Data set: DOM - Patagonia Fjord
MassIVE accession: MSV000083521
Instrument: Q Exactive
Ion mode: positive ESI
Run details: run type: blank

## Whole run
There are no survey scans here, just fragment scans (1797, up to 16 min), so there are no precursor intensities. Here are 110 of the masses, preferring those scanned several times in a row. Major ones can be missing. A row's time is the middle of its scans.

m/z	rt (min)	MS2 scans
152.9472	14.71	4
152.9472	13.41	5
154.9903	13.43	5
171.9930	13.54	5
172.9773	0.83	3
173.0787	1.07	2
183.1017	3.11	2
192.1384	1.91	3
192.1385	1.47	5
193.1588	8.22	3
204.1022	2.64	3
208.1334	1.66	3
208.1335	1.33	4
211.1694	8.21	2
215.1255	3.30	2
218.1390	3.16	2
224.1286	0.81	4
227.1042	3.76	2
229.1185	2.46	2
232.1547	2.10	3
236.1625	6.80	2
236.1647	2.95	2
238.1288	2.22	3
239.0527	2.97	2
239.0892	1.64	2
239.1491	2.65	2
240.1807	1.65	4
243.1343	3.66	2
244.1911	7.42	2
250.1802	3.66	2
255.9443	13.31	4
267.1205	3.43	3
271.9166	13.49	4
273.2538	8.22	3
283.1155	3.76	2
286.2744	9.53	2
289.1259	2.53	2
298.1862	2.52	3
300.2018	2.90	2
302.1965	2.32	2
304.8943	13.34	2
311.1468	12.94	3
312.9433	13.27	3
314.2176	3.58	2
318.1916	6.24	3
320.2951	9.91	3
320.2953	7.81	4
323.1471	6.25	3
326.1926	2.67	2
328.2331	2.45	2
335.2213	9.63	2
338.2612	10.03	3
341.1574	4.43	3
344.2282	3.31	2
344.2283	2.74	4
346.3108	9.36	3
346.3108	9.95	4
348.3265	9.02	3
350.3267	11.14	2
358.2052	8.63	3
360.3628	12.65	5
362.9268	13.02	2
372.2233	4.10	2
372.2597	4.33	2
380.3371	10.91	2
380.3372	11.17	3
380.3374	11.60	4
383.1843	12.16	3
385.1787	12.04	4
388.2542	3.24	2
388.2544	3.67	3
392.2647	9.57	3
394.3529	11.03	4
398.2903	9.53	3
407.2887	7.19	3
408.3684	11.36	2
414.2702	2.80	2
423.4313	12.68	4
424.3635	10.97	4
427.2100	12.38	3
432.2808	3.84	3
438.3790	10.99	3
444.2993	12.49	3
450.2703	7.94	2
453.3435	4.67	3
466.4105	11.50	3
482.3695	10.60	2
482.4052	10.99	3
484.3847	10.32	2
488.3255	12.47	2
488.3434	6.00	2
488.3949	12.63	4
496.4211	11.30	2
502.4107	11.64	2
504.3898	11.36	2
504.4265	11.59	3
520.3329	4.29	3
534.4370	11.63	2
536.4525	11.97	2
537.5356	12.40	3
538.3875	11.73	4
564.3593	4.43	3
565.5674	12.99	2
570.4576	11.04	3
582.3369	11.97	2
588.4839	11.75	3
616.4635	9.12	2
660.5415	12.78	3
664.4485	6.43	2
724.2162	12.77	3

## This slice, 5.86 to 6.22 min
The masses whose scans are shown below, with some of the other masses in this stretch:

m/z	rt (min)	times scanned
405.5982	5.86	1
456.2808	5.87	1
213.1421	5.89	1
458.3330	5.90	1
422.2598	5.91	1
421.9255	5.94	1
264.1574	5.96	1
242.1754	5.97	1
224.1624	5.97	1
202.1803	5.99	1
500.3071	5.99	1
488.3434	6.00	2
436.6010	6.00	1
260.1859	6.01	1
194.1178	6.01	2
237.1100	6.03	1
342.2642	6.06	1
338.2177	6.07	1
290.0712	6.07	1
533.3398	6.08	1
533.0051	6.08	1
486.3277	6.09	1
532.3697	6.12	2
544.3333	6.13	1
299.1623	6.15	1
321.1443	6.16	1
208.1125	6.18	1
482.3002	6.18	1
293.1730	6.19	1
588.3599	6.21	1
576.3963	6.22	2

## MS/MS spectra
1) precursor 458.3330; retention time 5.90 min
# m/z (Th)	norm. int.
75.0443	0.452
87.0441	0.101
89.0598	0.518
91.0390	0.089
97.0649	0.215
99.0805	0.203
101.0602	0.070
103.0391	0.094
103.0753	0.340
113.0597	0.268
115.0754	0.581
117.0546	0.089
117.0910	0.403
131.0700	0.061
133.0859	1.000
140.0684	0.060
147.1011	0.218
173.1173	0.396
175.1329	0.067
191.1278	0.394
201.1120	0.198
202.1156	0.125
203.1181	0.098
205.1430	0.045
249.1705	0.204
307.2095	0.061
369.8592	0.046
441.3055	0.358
Likely formula C21H44O9 ([M+NH4]+, ion C21H48NO9+). (p = 0.97).
Annotated peaks: 75.0443: C3H7O2+ | 87.0441: C4H7O2+ | 89.0598: C4H9O2+ | 91.0390: C3H7O3+ | 97.0649: C6H9O+ | 99.0805: C6H11O+ | 101.0602: C5H9O2+ | 103.0391: C4H7O3+ | 103.0753: C5H11O2+ | 113.0597: C6H9O2+ | 115.0754: C6H11O2+ | 117.0546: C5H9O3+ | 117.0910: C6H13O2+ | 131.0700: C6H11O3+ | 133.0859: C6H13O3+ | 147.1011: C7H15O3+ | 173.1173: C9H17O3+ | 175.1329: C9H19O3+ | 191.1278: C9H19O4+ | 201.1120: C10H17O4+ | 205.1430: C10H21O4+ | 249.1705: C12H25O5+ | 441.3055: C21H45O9+

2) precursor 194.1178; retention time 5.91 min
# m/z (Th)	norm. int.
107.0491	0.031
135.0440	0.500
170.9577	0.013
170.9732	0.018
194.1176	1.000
The ion is C11H16NO2+. (p = 0.99).
Annotated peaks: 107.0491: C7H7O+ | 135.0440: C8H7O2+ | 194.1176: C11H16NO2+ precursor

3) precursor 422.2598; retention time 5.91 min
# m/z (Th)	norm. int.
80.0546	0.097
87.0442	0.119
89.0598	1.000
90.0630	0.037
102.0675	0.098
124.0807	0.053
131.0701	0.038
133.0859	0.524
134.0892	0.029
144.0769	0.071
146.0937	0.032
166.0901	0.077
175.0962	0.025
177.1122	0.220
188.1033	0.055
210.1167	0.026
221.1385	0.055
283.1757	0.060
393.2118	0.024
Small ions: 144.0769 C5H10N3O2+, 133.0859 C6H13O3+, 89.0598 C4H9O2+, 87.0442 C4H7O2+. Possible markers: 133.0859 (polyethylene glycol unit), 89.0598 (polyethylene glycol unit). No confident formula. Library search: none.

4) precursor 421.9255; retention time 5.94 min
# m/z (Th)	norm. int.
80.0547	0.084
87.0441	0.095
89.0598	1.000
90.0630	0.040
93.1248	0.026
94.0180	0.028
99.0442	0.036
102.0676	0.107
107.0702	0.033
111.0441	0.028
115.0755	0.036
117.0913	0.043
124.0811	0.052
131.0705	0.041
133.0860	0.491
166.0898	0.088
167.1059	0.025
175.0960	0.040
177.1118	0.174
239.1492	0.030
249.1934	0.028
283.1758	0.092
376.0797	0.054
Small ions: 133.0860 C6H13O3+, 89.0598 C4H9O2+, 87.0441 C4H7O2+. Possible markers: 133.0860 (polyethylene glycol unit), 89.0598 (polyethylene glycol unit). No confident formula. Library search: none.

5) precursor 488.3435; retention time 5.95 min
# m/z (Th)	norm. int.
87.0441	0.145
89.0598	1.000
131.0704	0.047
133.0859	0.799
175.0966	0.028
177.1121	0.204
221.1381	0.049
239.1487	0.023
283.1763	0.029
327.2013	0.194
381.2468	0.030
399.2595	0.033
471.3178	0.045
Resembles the [M+NH4]+ spectrum of undecaethylene glycol (OCCOCCOCCOCCOCCOCCOCCOCCOCCOCCOCCO, m/z 520.3328); the precursor differs by -O2. Ion C22H50NO10+, neutral C22H46O10. Probably two oxygens fewer; the site is not known. The scaffold is a hypothesis.
Annotated peaks: 87.0441: C4H7O2+ | 89.0598: C4H9O2+ | 131.0704: C6H11O3+ | 133.0859: C6H13O3+ | 175.0966: C8H15O4+ | 177.1121: C8H17O4+ | 221.1381: C10H21O5+ | 239.1487: C10H23O6+ | 471.3178: C22H47O10+

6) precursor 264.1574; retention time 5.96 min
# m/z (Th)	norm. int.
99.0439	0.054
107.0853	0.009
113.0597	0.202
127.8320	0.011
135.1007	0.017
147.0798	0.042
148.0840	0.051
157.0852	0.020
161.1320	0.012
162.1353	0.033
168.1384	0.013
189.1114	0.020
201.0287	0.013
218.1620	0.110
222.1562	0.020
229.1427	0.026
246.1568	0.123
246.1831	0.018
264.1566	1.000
The ion is C13H23NNaO3+. Another ion of the same compound would help confirm this.

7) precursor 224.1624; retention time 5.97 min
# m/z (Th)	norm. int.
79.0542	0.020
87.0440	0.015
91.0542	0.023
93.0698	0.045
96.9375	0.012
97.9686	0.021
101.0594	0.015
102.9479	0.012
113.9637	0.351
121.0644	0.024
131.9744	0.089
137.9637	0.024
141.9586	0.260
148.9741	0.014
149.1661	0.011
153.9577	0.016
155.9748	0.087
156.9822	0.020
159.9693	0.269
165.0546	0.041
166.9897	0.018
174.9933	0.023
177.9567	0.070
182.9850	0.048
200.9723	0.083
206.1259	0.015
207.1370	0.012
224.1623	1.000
The ion is C11H23NNaO2+. Another ion of the same compound would help confirm this.

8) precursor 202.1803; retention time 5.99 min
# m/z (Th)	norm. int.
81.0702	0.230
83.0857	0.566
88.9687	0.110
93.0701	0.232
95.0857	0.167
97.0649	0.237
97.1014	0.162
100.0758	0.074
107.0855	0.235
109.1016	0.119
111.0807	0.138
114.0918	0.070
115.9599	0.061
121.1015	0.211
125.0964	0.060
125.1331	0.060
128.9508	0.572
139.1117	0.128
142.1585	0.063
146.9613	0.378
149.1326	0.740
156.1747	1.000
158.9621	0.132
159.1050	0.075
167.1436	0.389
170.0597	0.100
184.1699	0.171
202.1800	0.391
Likely formula C11H23NO2 ([M+H]+, ion C11H24NO2+). (p = 0.84).
Annotated peaks: 81.0702: C6H9+ | 83.0857: C6H11+ | 93.0701: C7H9+ | 95.0857: C7H11+ | 97.0649: C6H9O+ | 97.1014: C7H13+ | 100.0758: C5H10NO+ | 107.0855: C8H11+ | 109.1016: C8H13+ | 111.0807: C7H11O+ | 114.0918: C6H12NO+ | 121.1015: C9H13+ | 125.0964: C8H13O+ | 125.1331: C9H17+ | 139.1117: C9H15O+ | 142.1585: C9H20N+ | 149.1326: C11H17+ | 156.1747: C10H22N+ | 167.1436: C11H19O+ | 184.1699: C11H22NO+ | 202.1800: C11H24NO2+ precursor
Possible structures for C11H23NO2 [M+H]+ (probability): 3-hydroxyundecanamide, CCCCCCCCC(O)CC(N)=O 42% | 11-hydroxyundecanamide, NC(=O)CCCCCCCCCCO 4% | 11-aminoundecanoicacid, NCCCCCCCCCCC(=O)O 3% | other 51%

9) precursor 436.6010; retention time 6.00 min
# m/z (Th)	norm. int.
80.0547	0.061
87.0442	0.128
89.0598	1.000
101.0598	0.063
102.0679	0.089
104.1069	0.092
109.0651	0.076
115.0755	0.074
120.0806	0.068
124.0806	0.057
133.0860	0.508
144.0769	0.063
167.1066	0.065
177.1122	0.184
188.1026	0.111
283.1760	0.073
Small ions: 144.0769 C5H10N3O2+, 133.0860 C6H13O3+, 120.0806 C8H10N+, 115.0755 C6H11O2+, 109.0651 C7H9O+, 104.1069 C5H14NO+, 101.0598 C5H9O2+, 89.0598 C4H9O2+, 87.0442 C4H7O2+. Possible markers: 133.0860 (polyethylene glycol unit), 89.0598 (polyethylene glycol unit). No confident formula. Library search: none.

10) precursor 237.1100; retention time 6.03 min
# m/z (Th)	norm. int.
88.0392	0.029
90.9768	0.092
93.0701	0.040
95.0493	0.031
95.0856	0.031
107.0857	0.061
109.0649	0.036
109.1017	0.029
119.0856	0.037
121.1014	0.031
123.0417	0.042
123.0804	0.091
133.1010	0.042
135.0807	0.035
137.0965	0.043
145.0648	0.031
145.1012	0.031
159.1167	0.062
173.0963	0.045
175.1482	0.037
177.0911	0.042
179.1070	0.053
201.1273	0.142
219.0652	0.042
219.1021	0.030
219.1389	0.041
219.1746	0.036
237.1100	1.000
Likely formula C11H18O4 ([M+Na]+, ion C11H18NaO4+). This scan alone may not settle the call. (p = 0.73).
Annotated peaks: 93.0701: C7H9+ | 95.0493: C6H7O+ | 95.0856: C7H11+ | 107.0857: C8H11+ | 109.0649: C7H9O+ | 109.1017: C8H13+ | 119.0856: C9H11+ | 121.1014: C9H13+ | 123.0417: C5H8NaO2+ | 123.0804: C8H11O+ | 133.1010: C10H13+ | 135.0807: C9H11O+ | 137.0965: C9H13O+ | 145.0648: C10H9O+ | 145.1012: C11H13+ | 177.0911: C11H13O2+ | 179.1070: C11H15O2+ | 237.1100: C11H18NaO4+ precursor

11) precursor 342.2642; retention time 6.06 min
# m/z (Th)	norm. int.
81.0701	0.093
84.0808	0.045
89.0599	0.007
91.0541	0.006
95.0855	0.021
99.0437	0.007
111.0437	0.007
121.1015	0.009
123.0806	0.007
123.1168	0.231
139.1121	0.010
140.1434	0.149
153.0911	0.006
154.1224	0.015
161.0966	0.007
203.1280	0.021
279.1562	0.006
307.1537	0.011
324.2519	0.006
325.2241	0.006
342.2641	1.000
The ion is C19H36NO4+. (p = 1.00). Class: Fatty Acyls.
Annotated peaks: 81.0701: C6H9+ | 84.0808: C5H10N+ | 95.0855: C7H11+ | 123.1168: C9H15+ | 139.1121: C9H15O+ | 140.1434: C9H18N+ | 154.1224: C9H16NO+ | 203.1280: C10H19O4+ | 342.2641: C19H36NO4+ precursor

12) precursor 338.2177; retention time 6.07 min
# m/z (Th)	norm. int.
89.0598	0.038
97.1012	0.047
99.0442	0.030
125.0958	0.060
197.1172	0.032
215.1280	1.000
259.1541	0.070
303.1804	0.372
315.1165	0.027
Likely formula C15H28O7 ([M+NH4]+, ion C15H32NO7+). Some main peaks are unassigned, so the spectrum may be mixed.

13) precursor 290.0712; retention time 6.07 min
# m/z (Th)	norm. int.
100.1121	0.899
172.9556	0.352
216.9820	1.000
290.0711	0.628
[M+H]+ of C13H17Cl2NO2; a weak lead is 2-(diethylamino)ethyl 3,4-dichlorobenzoate, CCN(CC)CCOC(=O)c1ccc(Cl)c(Cl)c1 or something close to it. (p = 0.51). Class: Benzene and substituted derivatives.
Annotated peaks: 100.1121: C6H14N+ | 172.9556: C7H3Cl2O+ | 216.9820: C9H7Cl2O2+ | 290.0711: C13H18Cl2NO2+ precursor
Possible structures for C13H17Cl2NO2 [M+H]+ (probability): 2-(diethylamino)ethyl 3,4-dichlorobenzoate, CCN(CC)CCOC(=O)c1ccc(Cl)c(Cl)c1 37% | 2-(diethylamino)ethyl 2,4-dichlorobenzoate, CCN(CC)CCOC(=O)c1ccc(Cl)cc1Cl 19% | 2-(diethylamino)ethyl 2,5-dichlorobenzoate, CCN(CC)CCOC(=O)c1cc(Cl)ccc1Cl 5% | 2-(diethylamino)ethyl 2,6-dichlorobenzoate, CCN(CC)CCOC(=O)c1c(Cl)cccc1Cl 4% | other 35%

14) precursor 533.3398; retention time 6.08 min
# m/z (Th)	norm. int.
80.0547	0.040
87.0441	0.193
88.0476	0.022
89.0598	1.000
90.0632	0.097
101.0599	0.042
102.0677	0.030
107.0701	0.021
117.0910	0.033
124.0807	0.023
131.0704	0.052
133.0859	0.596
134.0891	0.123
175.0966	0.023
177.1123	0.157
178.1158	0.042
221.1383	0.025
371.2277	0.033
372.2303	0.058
Small ions: 133.0859 C6H13O3+, 131.0704 C6H11O3+, 89.0598 C4H9O2+, 87.0441 C4H7O2+. Possible markers: 133.0859 (polyethylene glycol unit), 89.0598 (polyethylene glycol unit). No confident formula. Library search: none.

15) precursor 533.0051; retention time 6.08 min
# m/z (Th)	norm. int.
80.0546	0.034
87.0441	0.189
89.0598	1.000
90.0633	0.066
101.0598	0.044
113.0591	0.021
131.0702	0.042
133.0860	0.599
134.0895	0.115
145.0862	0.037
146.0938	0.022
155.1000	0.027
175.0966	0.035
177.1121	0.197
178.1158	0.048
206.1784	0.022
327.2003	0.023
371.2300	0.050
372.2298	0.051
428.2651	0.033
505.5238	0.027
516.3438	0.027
Small ions: 133.0860 C6H13O3+, 89.0598 C4H9O2+, 87.0441 C4H7O2+. Possible markers: 133.0860 (polyethylene glycol unit), 89.0598 (polyethylene glycol unit). No confident formula. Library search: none.

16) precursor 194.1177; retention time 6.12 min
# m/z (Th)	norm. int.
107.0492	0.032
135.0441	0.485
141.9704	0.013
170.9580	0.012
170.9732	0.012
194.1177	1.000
The ion is C11H16NO2+. (p = 0.99).
Annotated peaks: 107.0492: C7H7O+ | 135.0441: C8H7O2+ | 194.1177: C11H16NO2+ precursor

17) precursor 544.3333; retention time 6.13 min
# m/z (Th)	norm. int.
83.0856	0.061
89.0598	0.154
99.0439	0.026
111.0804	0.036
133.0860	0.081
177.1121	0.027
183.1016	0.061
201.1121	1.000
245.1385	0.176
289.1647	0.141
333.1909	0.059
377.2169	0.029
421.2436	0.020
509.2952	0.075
Tentatively O=C(CCCCCCC(=O)OCCOCCOCCOCCO)OCCOCCOCCOCCO (C24H46O12, [M+NH4]+). (p = 0.62). Class: Fatty Acyls.
Annotated peaks: 83.0856: C6H11+ | 89.0598: C4H9O2+ | 133.0860: C6H13O3+ | 183.1016: C10H15O3+ | 201.1121: C10H17O4+ | 245.1385: C12H21O5+ | 289.1647: C14H25O6+ | 509.2952: C24H45O11+
Possible structures for C24H46O12 [M+NH4]+ (probability): O=C(CCCCCCC(=O)OCCOCCOCCOCCO)OCCOCCOCCOCCO 62% | other 38%

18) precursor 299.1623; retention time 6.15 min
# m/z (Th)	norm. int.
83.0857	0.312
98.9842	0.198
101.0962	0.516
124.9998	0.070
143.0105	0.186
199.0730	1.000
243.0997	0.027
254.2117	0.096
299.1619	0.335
Tentative: Bis(2-butoxyethyl) hydrogen phosphate (C12H27O6P, [M+H]+), CCCCOCCOP(=O)(O)OCCOCCCC, or a close isomer.
Annotated peaks: 83.0857: C6H11+ | 98.9842: H4O4P+ | 101.0962: C6H13O+ | 143.0105: C2H8O5P+ | 199.0730: C6H16O5P+ | 243.0997: C8H20O6P+ | 299.1619: C12H28O6P+ precursor

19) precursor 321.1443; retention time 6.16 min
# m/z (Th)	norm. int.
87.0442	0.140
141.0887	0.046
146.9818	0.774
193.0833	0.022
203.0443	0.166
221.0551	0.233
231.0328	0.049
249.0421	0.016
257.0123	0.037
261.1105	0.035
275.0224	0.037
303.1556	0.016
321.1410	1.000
Appears at about the same time as scan 18, and together they fit one molecule, C12H27O6P, as [M+H]+ there and [M+Na]+ here. Without that clue: Small ions: 87.0442 C4H7O2+. Ranked ion formulas (unconfirmed): C12H27NaO6P+, score 0.22. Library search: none.

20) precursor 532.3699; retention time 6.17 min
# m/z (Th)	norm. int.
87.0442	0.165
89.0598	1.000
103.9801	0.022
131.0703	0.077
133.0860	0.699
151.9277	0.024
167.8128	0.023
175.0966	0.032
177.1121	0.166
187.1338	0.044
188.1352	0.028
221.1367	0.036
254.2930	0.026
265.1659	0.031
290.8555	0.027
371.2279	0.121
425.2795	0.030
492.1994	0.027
Likely formula C24H50O11 ([M+NH4]+, ion C24H54NO11+). (p = 0.95). Class: Organooxygen compounds.
Annotated peaks: 87.0442: C4H7O2+ | 89.0598: C4H9O2+ | 131.0703: C6H11O3+ | 133.0860: C6H13O3+ | 177.1121: C8H17O4+ | 187.1338: C10H19O3+ | 371.2279: C16H35O9+
Possible structures for C24H50O11 [M+NH4]+ (probability): CC(CO)OCC(C)OCC(C)OCC(C)OCCOCCOCCOCCOCCOCCO (in silico) 8% | CCCCOCCOCCOCCOCCOCCOCCOCCOCCOCCOCCO 8% | CCC(C)OCCOCCOCCOCCOCCOCCOCCOCCOCCOCCO 4% | other 80%

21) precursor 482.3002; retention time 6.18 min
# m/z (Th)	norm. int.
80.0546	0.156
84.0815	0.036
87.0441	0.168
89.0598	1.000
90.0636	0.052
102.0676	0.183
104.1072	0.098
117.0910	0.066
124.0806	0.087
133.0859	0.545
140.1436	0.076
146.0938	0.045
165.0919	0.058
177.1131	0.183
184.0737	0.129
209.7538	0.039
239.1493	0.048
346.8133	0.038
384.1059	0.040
Small ions: 140.1436 C9H18N+, 133.0859 C6H13O3+, 117.0910 C6H13O2+, 104.1072 C5H14NO+, 89.0598 C4H9O2+, 87.0441 C4H7O2+. Possible markers: 133.0859 (polyethylene glycol unit), 89.0598 (polyethylene glycol unit). No confident formula. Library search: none.

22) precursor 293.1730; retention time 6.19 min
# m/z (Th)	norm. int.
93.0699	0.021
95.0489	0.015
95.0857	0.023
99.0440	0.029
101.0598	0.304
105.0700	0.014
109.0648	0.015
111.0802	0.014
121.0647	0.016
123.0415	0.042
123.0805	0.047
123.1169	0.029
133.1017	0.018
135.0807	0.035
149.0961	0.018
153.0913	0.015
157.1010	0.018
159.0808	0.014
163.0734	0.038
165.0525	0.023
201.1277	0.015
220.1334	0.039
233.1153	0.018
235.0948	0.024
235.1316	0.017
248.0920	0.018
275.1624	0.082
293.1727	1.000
Best ion formula, uncertain: C15H26NaO4+. (p = 0.53).
Annotated peaks: 93.0699: C7H9+ | 95.0489: C6H7O+ | 95.0857: C7H11+ | 99.0440: C5H7O2+ | 101.0598: C5H9O2+ | 105.0700: C8H9+ | 109.0648: C7H9O+ | 111.0802: C7H11O+ | 121.0647: C8H9O+ | 123.0415: C5H8NaO2+ | 123.0805: C8H11O+ | 123.1169: C9H15+ | 133.1017: C10H13+ | 135.0807: C9H11O+ | 149.0961: C10H13O+ | 153.0913: C9H13O2+ | 157.1010: C12H13+ | 159.0808: C11H11O+ | 163.0734: C8H12NaO2+ | 165.0525: C7H10NaO3+ | 201.1277: C14H17O+ | 233.1153: C12H18NaO3+ | 235.0948: C11H16NaO4+ | 275.1624: C15H24NaO3+ | 293.1727: C15H26NaO4+ precursor

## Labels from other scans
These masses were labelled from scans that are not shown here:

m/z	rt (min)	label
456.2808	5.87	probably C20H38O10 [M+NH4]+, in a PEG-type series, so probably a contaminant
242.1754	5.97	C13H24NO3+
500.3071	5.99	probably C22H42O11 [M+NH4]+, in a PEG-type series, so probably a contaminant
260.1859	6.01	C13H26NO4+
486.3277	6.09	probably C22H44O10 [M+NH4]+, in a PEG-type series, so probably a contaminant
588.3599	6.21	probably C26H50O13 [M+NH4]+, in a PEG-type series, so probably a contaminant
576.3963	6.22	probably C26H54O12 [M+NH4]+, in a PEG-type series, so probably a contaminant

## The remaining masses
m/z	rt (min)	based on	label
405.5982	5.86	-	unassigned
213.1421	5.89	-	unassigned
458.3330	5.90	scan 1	probably C21H44O9 [M+NH4]+
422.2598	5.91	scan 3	unassigned
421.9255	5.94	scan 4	unassigned
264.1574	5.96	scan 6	probably C13H23NNaO3+
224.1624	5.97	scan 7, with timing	probably [M+Na]+ of the molecule that gives 202.1803 (C11H23NO2)
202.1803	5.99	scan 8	probably C11H23NO2 [M+H]+
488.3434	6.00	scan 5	probably C22H46O10 [M+NH4]+, in a PEG-type series, so probably a contaminant
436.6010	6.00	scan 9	unassigned
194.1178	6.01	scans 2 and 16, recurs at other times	C11H16NO2+ (perhaps background, or a peak's tail)
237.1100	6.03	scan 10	probably C11H18O4 [M+Na]+
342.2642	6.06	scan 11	C19H36NO4+
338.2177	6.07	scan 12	probably C15H28O7 [M+NH4]+ (the spectrum may be mixed)
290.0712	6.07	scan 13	tentatively 2-(diethylamino)ethyl 3,4-dichlorobenzoate or an isomer, C13H17Cl2NO2 [M+H]+
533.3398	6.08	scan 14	unassigned
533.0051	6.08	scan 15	unassigned
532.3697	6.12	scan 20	probably C24H50O11 [M+NH4]+, in a PEG-type series, so probably a contaminant
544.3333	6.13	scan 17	tentatively O=C(CCCCCCC(=O)OCCOCCOCCOCCO)OCCOCCOCCOCCO, C24H46O12 [M+NH4]+, usually a lab contaminant
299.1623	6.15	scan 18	tentatively Bis(2-butoxyethyl) hydrogen phosphate or an isomer, C12H27O6P [M+H]+, usually a lab contaminant
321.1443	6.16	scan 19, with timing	probably [M+Na]+ of the molecule that gives 299.1623 (tentatively Bis(2-butoxyethyl) hydrogen phosphate or an isomer), usually a lab contaminant
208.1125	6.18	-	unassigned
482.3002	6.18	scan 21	unassigned
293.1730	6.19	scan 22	tentatively C15H26NaO4+

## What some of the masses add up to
- At 5.99 min, 2 masses probably come from one molecule, C11H23NO2: 202.1803 [M+H]+ and 224.1624 [M+Na]+.
- At 6.15 min, 2 masses probably come from one molecule, tentatively Bis(2-butoxyethyl) hydrogen phosphate or an isomer (C12H27O6P), usually a lab contaminant: 299.1623 [M+H]+ and 321.1443 [M+Na]+.